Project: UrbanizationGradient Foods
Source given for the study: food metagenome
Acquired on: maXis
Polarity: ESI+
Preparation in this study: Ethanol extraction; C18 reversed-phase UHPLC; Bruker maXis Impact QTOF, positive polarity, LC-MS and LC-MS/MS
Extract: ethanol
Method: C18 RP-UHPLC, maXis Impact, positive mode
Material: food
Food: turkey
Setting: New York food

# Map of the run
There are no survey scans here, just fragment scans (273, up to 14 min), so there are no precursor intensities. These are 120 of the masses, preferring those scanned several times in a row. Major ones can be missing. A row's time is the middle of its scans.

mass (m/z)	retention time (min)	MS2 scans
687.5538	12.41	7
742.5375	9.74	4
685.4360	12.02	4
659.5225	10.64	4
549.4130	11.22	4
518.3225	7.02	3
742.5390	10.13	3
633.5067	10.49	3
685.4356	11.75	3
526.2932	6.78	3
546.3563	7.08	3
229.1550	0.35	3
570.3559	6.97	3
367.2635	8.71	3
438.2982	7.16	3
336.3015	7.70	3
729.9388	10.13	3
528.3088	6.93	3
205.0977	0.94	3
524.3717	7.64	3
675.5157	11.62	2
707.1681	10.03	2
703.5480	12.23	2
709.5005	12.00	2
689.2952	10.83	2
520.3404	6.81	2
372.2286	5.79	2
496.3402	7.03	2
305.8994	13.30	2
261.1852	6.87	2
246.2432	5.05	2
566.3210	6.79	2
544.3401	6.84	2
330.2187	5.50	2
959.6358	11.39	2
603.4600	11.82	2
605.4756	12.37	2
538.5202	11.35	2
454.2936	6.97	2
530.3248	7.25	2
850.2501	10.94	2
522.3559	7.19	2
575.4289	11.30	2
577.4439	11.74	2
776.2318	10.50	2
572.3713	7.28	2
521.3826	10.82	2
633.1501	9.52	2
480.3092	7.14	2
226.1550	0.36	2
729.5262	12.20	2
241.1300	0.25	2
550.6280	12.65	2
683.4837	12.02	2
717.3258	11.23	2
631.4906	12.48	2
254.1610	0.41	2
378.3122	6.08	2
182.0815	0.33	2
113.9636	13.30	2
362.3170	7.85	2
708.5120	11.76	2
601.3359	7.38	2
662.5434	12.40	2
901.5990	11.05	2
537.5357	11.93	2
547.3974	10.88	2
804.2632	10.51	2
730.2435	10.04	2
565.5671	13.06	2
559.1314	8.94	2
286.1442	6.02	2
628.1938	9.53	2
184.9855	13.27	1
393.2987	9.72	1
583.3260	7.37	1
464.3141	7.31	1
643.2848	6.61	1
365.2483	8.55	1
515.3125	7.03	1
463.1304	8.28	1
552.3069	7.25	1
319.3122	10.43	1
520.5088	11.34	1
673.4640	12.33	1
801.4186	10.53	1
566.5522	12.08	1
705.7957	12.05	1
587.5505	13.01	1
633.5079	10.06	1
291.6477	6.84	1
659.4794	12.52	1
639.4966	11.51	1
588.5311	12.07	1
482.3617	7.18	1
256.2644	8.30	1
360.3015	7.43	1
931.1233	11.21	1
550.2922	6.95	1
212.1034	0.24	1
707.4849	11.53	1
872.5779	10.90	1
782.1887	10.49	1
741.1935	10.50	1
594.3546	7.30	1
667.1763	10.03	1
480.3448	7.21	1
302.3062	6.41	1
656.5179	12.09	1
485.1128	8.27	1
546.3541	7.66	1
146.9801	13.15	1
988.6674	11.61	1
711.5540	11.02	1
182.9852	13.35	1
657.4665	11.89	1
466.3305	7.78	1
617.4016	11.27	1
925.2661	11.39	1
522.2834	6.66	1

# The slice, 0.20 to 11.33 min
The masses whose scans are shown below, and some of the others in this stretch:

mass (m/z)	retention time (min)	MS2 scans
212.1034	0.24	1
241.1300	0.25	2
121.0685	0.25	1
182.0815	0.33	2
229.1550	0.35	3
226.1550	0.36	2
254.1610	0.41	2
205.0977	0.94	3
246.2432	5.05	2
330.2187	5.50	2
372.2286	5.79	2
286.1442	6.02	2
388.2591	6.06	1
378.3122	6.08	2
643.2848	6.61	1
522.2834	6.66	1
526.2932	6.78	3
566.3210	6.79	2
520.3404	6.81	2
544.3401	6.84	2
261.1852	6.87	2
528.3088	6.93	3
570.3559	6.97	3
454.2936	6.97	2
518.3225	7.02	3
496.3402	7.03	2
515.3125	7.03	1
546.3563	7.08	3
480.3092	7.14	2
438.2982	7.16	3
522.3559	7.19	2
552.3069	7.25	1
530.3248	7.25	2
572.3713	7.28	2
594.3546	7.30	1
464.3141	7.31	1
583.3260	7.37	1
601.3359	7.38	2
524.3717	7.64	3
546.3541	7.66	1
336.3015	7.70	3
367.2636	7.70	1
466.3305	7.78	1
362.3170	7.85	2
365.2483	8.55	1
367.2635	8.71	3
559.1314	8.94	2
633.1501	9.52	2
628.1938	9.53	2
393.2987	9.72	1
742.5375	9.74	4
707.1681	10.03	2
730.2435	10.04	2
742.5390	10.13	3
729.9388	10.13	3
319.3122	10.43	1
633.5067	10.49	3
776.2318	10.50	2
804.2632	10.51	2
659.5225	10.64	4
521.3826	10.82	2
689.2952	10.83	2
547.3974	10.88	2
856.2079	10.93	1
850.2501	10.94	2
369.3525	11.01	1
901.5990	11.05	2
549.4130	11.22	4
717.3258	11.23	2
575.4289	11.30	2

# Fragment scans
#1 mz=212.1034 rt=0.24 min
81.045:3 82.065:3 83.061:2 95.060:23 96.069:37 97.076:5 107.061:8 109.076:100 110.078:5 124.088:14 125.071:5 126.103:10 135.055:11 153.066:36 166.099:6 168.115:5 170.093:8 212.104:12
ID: Likely N-Acetyl-3-methylhistidine, CC(=O)NC(Cc1cncn1C)C(=O)O (C9H13N3O3, [M+H]+). Confidence 0.78. Class: Carboxylic acids and derivatives.
Assigned peaks: 212.104: C9H14N3O3+ precursor; 170.093: C7H12N3O2+ (loss of C2H2O); 153.066: C7H9N2O2+ (loss of C2H5NO); 135.055: C7H7N2O+ (loss of C2H7NO2); 126.103: C6H12N3+ (loss of C3H2O3); 125.071: C6H9N2O+ (loss of C3H5NO2); 109.076: C6H9N2+ (loss of C3H5NO3); 97.076: C5H9N2+ (loss of C4H5NO3); 95.060: C5H7N2+ (loss of C4H7NO3)
Chance of each structure for C9H13N3O3 [M+H]+: N-Acetyl-3-methylhistidine, CC(=O)NC(Cc1cncn1C)C(=O)O, p=0.78; N-Acetyl-1-methyl-histidine, CC(=O)NC(Cc1cn(C)cn1)C(=O)O, p=0.03; other, p=0.19

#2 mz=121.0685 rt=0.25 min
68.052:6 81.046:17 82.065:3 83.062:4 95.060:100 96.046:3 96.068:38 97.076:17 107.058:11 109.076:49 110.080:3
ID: No annotation.

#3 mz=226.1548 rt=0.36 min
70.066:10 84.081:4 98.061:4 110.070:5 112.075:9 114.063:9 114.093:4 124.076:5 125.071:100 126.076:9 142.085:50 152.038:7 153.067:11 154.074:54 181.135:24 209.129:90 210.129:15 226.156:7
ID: Best ion formula, uncertain: C11H20N3O2+. A better scan would help confirm this. Confidence 0.85.
Assigned peaks: 226.156: C11H20N3O2+ precursor; 209.129: C11H17N2O2+ (loss of NH3); 154.074: C7H10N2O2+•; 125.071: C6H9N2O+ (loss of C5H11NO); 124.076: C7H10NO+ (loss of C4H10N2O); 112.075: C6H10NO+ (loss of C5H10N2O); 98.061: C5H8NO+ (loss of C6H12N2O); 84.081: C5H10N+ (loss of C6H10N2O2)

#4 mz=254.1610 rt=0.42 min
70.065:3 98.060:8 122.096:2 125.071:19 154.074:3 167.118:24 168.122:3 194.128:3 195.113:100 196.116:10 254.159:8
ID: Tentatively Verpacamide A, NC(N)=NCCCC1NC(=O)C2CCCN2C1=O or a related isomer (C11H19N5O2, [M+H]+). Confidence 0.68. Class: Carboxylic acids and derivatives.
Assigned peaks: 254.159: C11H20N5O2+ precursor; 195.113: C10H15N2O2+ (loss of CH5N3); 167.118: C9H15N2O+ (loss of C2H5N3O); 125.071: C6H9N2O+ (loss of C5H11N3O); 98.060: C5H8NO+ (loss of C6H12N4O)

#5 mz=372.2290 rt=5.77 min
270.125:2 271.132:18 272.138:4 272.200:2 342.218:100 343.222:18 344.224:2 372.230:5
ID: Precursor loses CH2O to 342.218. Formula candidates: C21H30N3O3+ 0.58. The first would be C21H29N3O3 as [M+H]+. If C21H30N3O3+: assigned product ions: 342.218 C20H28N3O2+, 271.132 C17H19O3+.

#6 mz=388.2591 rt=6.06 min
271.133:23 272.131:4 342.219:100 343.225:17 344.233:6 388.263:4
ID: Formula candidates: C22H34N3O3+ 0.10.

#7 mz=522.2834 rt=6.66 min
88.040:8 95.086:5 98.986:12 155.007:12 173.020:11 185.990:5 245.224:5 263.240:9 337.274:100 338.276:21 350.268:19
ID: Likely the lipid LPS 18:2 (C24H44NO9P, [M+H]+). A better scan would help confirm this. Confidence 0.71.
Assigned peaks: 350.268: C21H36NO3+ (loss of C3H9O6P); 337.274: C21H37O3+ (loss of C3H8NO6P); 95.086: C7H11+; 88.040: C3H6NO2+

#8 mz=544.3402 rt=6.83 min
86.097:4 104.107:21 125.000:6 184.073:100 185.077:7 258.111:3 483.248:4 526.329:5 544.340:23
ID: Lipid: LPC 20:4 (C28H50NO7P, [M+H]+).
Assigned peaks: 544.340: C28H51NO7P+ precursor; 526.329: C28H49NO6P+ (loss of H2O); 184.073: C5H15NO4P+; 125.000: C2H6O4P+; 104.107: C5H14NO+

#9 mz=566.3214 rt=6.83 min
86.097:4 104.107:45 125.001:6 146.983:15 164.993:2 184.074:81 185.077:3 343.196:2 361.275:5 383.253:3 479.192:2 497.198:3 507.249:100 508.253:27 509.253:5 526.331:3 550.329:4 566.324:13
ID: Appears at about the same time as scan 8, and the two masses fit one molecule, C28H50NO7P, as [M+H]+ there and [M+Na]+ here. A weak lead: LPC 20:4, C28H50NO7P, [M+Na]+. Confidence 0.58.
Assigned peaks: 507.249: C25H41NaO7P+ (loss of C3H9N); 146.983: C2H5NaO4P+; 104.107: C5H14NO+; 86.097: C5H12N+

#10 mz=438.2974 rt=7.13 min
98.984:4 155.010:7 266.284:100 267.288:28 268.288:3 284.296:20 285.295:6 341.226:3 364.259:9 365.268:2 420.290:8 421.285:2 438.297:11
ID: A weak lead: LPE O-16:1, C21H44NO6P, [M+H]+. A better scan would help confirm this. Confidence 0.57.
Assigned peaks: 438.297: C21H45NO6P+ precursor; 284.296: C18H38NO+ (loss of C3H7O5P); 266.284: C18H36N+ (loss of C3H9O6P); 155.010: C3H8O5P+

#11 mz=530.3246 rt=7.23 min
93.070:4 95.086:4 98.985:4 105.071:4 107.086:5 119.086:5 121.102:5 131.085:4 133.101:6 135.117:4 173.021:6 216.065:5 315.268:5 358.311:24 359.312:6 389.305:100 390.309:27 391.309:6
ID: [M+H]+ of LPE 22:4, C27H48NO7P (rule-based lipid annotation).
Assigned peaks: 389.305: C25H41O3+ (loss of C2H8NO4P); 358.311: C24H40NO+ (loss of C3H9O6P); 315.268: C22H35O+; 216.065: C12H10NO3+; 173.021: C3H10O6P+; 135.117: C10H15+; 133.101: C10H13+; 121.102: C9H13+; 119.086: C9H11+; 107.086: C8H11+; 105.071: C8H9+; 98.985: H4O4P+; 95.086: C7H11+

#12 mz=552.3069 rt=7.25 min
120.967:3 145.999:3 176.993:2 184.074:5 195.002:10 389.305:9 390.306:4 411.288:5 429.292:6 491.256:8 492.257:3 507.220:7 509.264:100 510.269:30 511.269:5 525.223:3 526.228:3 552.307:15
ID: Appears at about the same time as scan 11, and together they fit one molecule, C27H48NO7P, as [M+H]+ there and [M+Na]+ here. A weak lead: LPE 22:4, C27H48NO7P, [M+Na]+. Confidence 0.63.
Assigned peaks: 552.307: C27H48NNaO7P+ precursor; 509.264: C25H43NaO7P+ (loss of C2H5N); 389.305: C25H41O3+ (loss of C2H7NNaO4P); 195.002: C3H9NaO6P+

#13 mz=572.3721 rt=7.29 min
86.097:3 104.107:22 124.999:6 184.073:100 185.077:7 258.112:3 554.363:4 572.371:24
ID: Fragments are those of a lysophosphatidylcholine. Mass fits LPC 22:4, C30H54NO7P, as [M+H]+.
Assigned peaks: 572.371: C30H55NO7P+ precursor; 184.073: C5H15NO4P+; 124.999: C2H6O4P+; 104.107: C5H14NO+

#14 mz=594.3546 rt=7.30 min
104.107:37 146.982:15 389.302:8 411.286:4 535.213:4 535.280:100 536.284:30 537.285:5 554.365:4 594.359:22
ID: Appears at about the same time as scan 13, and the two masses fit one molecule, C30H54NO7P, as [M+H]+ there and [M+Na]+ here. A weak lead: LPC 22:4, C30H54NO7P, [M+Na]+. Confidence 0.53.
Assigned peaks: 594.359: C30H54NNaO7P+ precursor; 535.280: C27H45NaO7P+ (loss of C3H9N); 389.302: C23H42NaO3+; 146.982: C2H5NaO4P+; 104.107: C5H14NO+

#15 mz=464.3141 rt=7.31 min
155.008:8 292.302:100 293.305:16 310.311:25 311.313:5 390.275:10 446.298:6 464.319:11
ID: The ion is C23H47NO6P+. A better scan would help confirm this.

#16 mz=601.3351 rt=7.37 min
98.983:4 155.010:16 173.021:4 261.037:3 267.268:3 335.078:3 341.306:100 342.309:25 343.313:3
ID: Likely the lipid LPI 18:0 (C27H53O12P, [M+H]+). Confidence 0.78.
Assigned peaks: 341.306: C21H41O3+; 155.010: C3H8O5P+

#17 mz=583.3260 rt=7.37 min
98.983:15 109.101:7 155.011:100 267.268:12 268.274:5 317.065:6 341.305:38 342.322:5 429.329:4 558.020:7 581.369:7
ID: Likely the lipid LPI 18:0 (C27H53O12P, [M+H-H2O]+). Confidence 0.76.
Assigned peaks: 341.305: C21H41O3+; 267.268: C18H35O+; 155.011: C3H8O5P+; 109.101: C8H13+; 98.983: H4O4P+

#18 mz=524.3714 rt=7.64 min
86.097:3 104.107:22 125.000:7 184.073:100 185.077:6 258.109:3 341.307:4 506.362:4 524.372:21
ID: lysophosphatidylcholine; LPC 18:0; C26H54NO7P; [M+H]+.
Assigned peaks: 524.372: C26H55NO7P+ precursor; 184.073: C5H15NO4P+; 125.000: C2H6O4P+; 104.107: C5H14NO+

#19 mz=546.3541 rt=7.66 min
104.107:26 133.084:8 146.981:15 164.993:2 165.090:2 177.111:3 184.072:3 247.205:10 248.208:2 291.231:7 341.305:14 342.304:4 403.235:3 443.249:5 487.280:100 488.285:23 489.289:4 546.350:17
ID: Elutes with scan 18, and the two masses fit one molecule, C26H54NO7P, as [M+H]+ there and [M+Na]+ here. A weak lead: LPC 18:0, C26H54NO7P, [M+Na]+. Confidence 0.53.
Assigned peaks: 546.350: C26H54NNaO7P+ precursor; 487.280: C23H45NaO7P+ (loss of C3H9N); 341.305: C21H41O3+; 291.231: C19H31O2+; 247.205: C17H27O+; 104.107: C5H14NO+

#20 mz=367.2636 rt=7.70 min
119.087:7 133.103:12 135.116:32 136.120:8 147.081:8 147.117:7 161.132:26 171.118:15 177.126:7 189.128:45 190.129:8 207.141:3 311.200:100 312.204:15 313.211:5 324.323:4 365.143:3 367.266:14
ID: Precursor loses C4H8 to 311.200. Low-mass fragments fit 161.132 C12H17+.

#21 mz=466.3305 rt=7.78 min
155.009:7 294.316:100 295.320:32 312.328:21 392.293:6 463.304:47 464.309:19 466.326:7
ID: Ion C23H49NO6P+, likely [M+H]+ of C23H48NO6P; structure open.

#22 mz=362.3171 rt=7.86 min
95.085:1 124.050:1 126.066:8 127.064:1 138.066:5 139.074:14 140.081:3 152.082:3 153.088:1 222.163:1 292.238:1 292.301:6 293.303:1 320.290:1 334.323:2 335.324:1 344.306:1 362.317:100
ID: Precursor loses CO to 334.323. Formula candidates: C22H40N3O+ 0.92. The first would be C22H39N3O as [M+H]+. If C22H40N3O+: peaks explained: 344.306 C22H38N3+, 292.301 C20H38N+, 292.238 C17H30N3O+, 152.082 C7H10N3O+, 140.081 C6H10N3O+, 138.066 C6H8N3O+, 126.066 C5H8N3O+, 124.050 C5H6N3O+.

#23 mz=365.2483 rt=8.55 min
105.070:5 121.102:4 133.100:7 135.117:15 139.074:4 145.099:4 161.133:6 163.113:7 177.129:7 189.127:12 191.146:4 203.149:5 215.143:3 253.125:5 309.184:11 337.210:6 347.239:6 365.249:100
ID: Precursor loses C4H8 to 309.184. Low-mass fragments fit 161.133 C12H17+, 135.117 C10H15+, 105.070 C8H9+.

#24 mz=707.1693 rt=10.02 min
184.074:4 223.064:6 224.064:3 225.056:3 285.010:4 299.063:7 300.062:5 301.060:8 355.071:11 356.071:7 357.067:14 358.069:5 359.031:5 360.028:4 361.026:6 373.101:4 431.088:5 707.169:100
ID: Unassigned.

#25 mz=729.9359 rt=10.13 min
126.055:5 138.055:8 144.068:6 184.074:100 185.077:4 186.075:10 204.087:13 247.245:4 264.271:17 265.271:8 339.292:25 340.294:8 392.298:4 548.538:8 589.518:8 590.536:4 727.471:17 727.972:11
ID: Low-mass fragments fit 138.055 C7H8NO2+, 126.055 C6H8NO2+.

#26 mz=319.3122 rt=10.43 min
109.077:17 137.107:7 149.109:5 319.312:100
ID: Best ion formula, uncertain: C21H39N2+. A better scan would help confirm this.

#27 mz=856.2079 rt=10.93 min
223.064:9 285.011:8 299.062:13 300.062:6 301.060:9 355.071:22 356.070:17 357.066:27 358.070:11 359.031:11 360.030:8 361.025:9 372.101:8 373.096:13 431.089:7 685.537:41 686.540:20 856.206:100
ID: Unassigned.

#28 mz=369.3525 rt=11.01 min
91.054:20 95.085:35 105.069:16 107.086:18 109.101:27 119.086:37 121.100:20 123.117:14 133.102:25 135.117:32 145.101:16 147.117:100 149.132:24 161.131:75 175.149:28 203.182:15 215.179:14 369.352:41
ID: Ion C27H45+, likely [M+H-2H2O]+ of C27H48O2; structure open. Confidence 0.83. Class: Steroids and steroid derivatives.
Assigned peaks: 369.352: C27H45+ precursor; 215.179: C16H23+ (loss of C11H22); 149.132: C11H17+; 147.117: C11H15+; 145.101: C11H13+; 135.117: C10H15+; 133.102: C10H13+; 123.117: C9H15+; 121.100: C9H13+; 119.086: C9H11+; 109.101: C8H13+; 107.086: C8H11+; 105.069: C8H9+; 95.085: C7H11+; 91.054: C7H7+
Chance of each structure for C27H48O2 [M+H-2H2O]+: 5-beta-cholestan-3-beta,6-beta-diol, CC(C)CCCC(C)C1CCC2C3CC(O)C4CC(O)CCC4(C)C3CCC12C, p=0.13; CC(C)CCCC(C)C1CCC2C3CCC4CC(O)CC(O)C4(C)C3CCC12C, p=0.06; 5beta-cholestane-3alpha,7alpha-diol, CC(C)CCCC(C)C1CCC2C3C(O)CC4CC(O)CCC4(C)C3CCC12C, p=0.05; 5alpha-Hydroxycholesterol, CC(C)CCCC(C)C1CCC2C3CCC4(O)CC(O)CCC4(C)C3CCC12C, p=0.05; other, p=0.71

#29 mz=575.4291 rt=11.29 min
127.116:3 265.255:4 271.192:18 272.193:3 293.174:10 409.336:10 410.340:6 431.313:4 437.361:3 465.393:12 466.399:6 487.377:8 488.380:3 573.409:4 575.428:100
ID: The ion is C33H60NaO6+. Confidence 0.98. Class: Glycerolipids.
Assigned peaks: 575.428: C33H60NaO6+ precursor; 465.393: C29H53O4+ (loss of C4H7NaO2); 437.361: C25H50NaO4+ (loss of C8H10O2); 431.313: C25H44NaO4+ (loss of C8H16O2); 293.174: C17H25O4+

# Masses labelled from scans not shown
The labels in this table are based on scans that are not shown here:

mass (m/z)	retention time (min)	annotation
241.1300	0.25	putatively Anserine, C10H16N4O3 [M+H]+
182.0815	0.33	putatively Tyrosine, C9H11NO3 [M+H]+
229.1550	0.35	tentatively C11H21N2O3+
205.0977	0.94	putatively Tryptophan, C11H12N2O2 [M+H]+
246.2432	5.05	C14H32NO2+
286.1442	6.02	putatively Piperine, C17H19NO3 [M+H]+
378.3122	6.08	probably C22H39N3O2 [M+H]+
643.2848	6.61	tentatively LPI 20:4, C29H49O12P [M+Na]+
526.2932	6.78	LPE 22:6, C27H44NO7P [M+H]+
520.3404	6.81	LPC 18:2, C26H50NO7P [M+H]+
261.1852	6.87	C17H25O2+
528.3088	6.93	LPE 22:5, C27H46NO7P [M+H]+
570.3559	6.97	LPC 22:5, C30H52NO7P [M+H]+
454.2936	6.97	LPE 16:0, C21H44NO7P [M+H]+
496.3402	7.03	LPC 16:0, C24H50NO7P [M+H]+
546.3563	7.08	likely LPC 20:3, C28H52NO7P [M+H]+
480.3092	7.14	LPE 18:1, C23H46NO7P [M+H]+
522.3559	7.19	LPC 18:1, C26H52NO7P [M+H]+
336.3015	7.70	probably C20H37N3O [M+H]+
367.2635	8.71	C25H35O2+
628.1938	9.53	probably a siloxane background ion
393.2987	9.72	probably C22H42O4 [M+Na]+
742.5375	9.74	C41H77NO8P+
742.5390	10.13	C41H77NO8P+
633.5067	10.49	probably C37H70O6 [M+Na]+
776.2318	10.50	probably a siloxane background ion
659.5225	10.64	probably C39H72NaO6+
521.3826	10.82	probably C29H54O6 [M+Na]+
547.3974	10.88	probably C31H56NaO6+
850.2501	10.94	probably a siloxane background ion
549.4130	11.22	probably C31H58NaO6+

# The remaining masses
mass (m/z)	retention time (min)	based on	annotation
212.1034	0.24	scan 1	likely N-Acetyl-3-methylhistidine, C9H13N3O3 [M+H]+
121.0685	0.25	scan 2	unknown
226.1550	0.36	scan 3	tentatively C11H20N3O2+
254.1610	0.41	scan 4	tentatively Verpacamide A or an isomer, C11H19N5O2 [M+H]+
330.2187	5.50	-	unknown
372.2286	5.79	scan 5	unknown
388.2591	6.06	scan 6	unknown
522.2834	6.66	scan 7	likely LPS 18:2, C24H44NO9P [M+H]+
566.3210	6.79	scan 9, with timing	probably [M+Na]+ of the molecule that gives 544.3401 (LPC 20:4)
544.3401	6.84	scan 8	LPC 20:4, C28H50NO7P [M+H]+
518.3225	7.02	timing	probably [M+Na]+ of the molecule that gives 496.3402 (LPC 16:0)
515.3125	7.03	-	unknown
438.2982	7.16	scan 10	tentatively LPE O-16:1, C21H44NO6P [M+H]+
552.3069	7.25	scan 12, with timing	probably [M+Na]+ of the molecule that gives 530.3248 (LPE 22:4)
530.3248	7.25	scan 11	LPE 22:4, C27H48NO7P [M+H]+
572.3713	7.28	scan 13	LPC 22:4, C30H54NO7P [M+H]+
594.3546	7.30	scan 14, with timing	probably [M+Na]+ of the molecule that gives 572.3713 (LPC 22:4)
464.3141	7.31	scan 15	probably C23H47NO6P+
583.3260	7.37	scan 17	likely LPI 18:0, C27H53O12P [M+H-H2O]+
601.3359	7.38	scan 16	likely LPI 18:0, C27H53O12P [M+H]+
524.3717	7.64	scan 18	LPC 18:0, C26H54NO7P [M+H]+
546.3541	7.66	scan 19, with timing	probably [M+Na]+ of the molecule that gives 524.3717 (LPC 18:0)
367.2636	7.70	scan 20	unknown
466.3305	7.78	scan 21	probably C23H48NO6P [M+H]+
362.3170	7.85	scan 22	unknown
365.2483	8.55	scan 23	unknown
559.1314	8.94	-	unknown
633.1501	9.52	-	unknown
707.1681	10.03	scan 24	unknown
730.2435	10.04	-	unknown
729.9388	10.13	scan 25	unknown
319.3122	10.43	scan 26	tentatively C21H39N2+
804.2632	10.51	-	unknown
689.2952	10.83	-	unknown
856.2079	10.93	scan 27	unknown
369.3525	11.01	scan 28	probably C27H48O2 [M+H-2H2O]+
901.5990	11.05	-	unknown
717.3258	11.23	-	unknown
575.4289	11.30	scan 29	C33H60NaO6+

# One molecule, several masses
- At 6.84 min, 2 masses probably come from one molecule, LPC 20:4 (C28H50NO7P): 544.3401 [M+H]+ and 566.3210 [M+Na]+.
- At 7.03 min, 2 masses probably come from one molecule, LPC 16:0 (C24H50NO7P): 496.3402 [M+H]+ and 518.3225 [M+Na]+.
- At 7.25 min, 2 masses probably come from one molecule, LPE 22:4 (C27H48NO7P): 530.3248 [M+H]+ and 552.3069 [M+Na]+.
- At 7.28 min, 2 masses probably come from one molecule, LPC 22:4 (C30H54NO7P): 572.3713 [M+H]+ and 594.3546 [M+Na]+.
- At 7.64 min, 2 masses probably come from one molecule, LPC 18:0 (C26H54NO7P): 524.3717 [M+H]+ and 546.3541 [M+Na]+.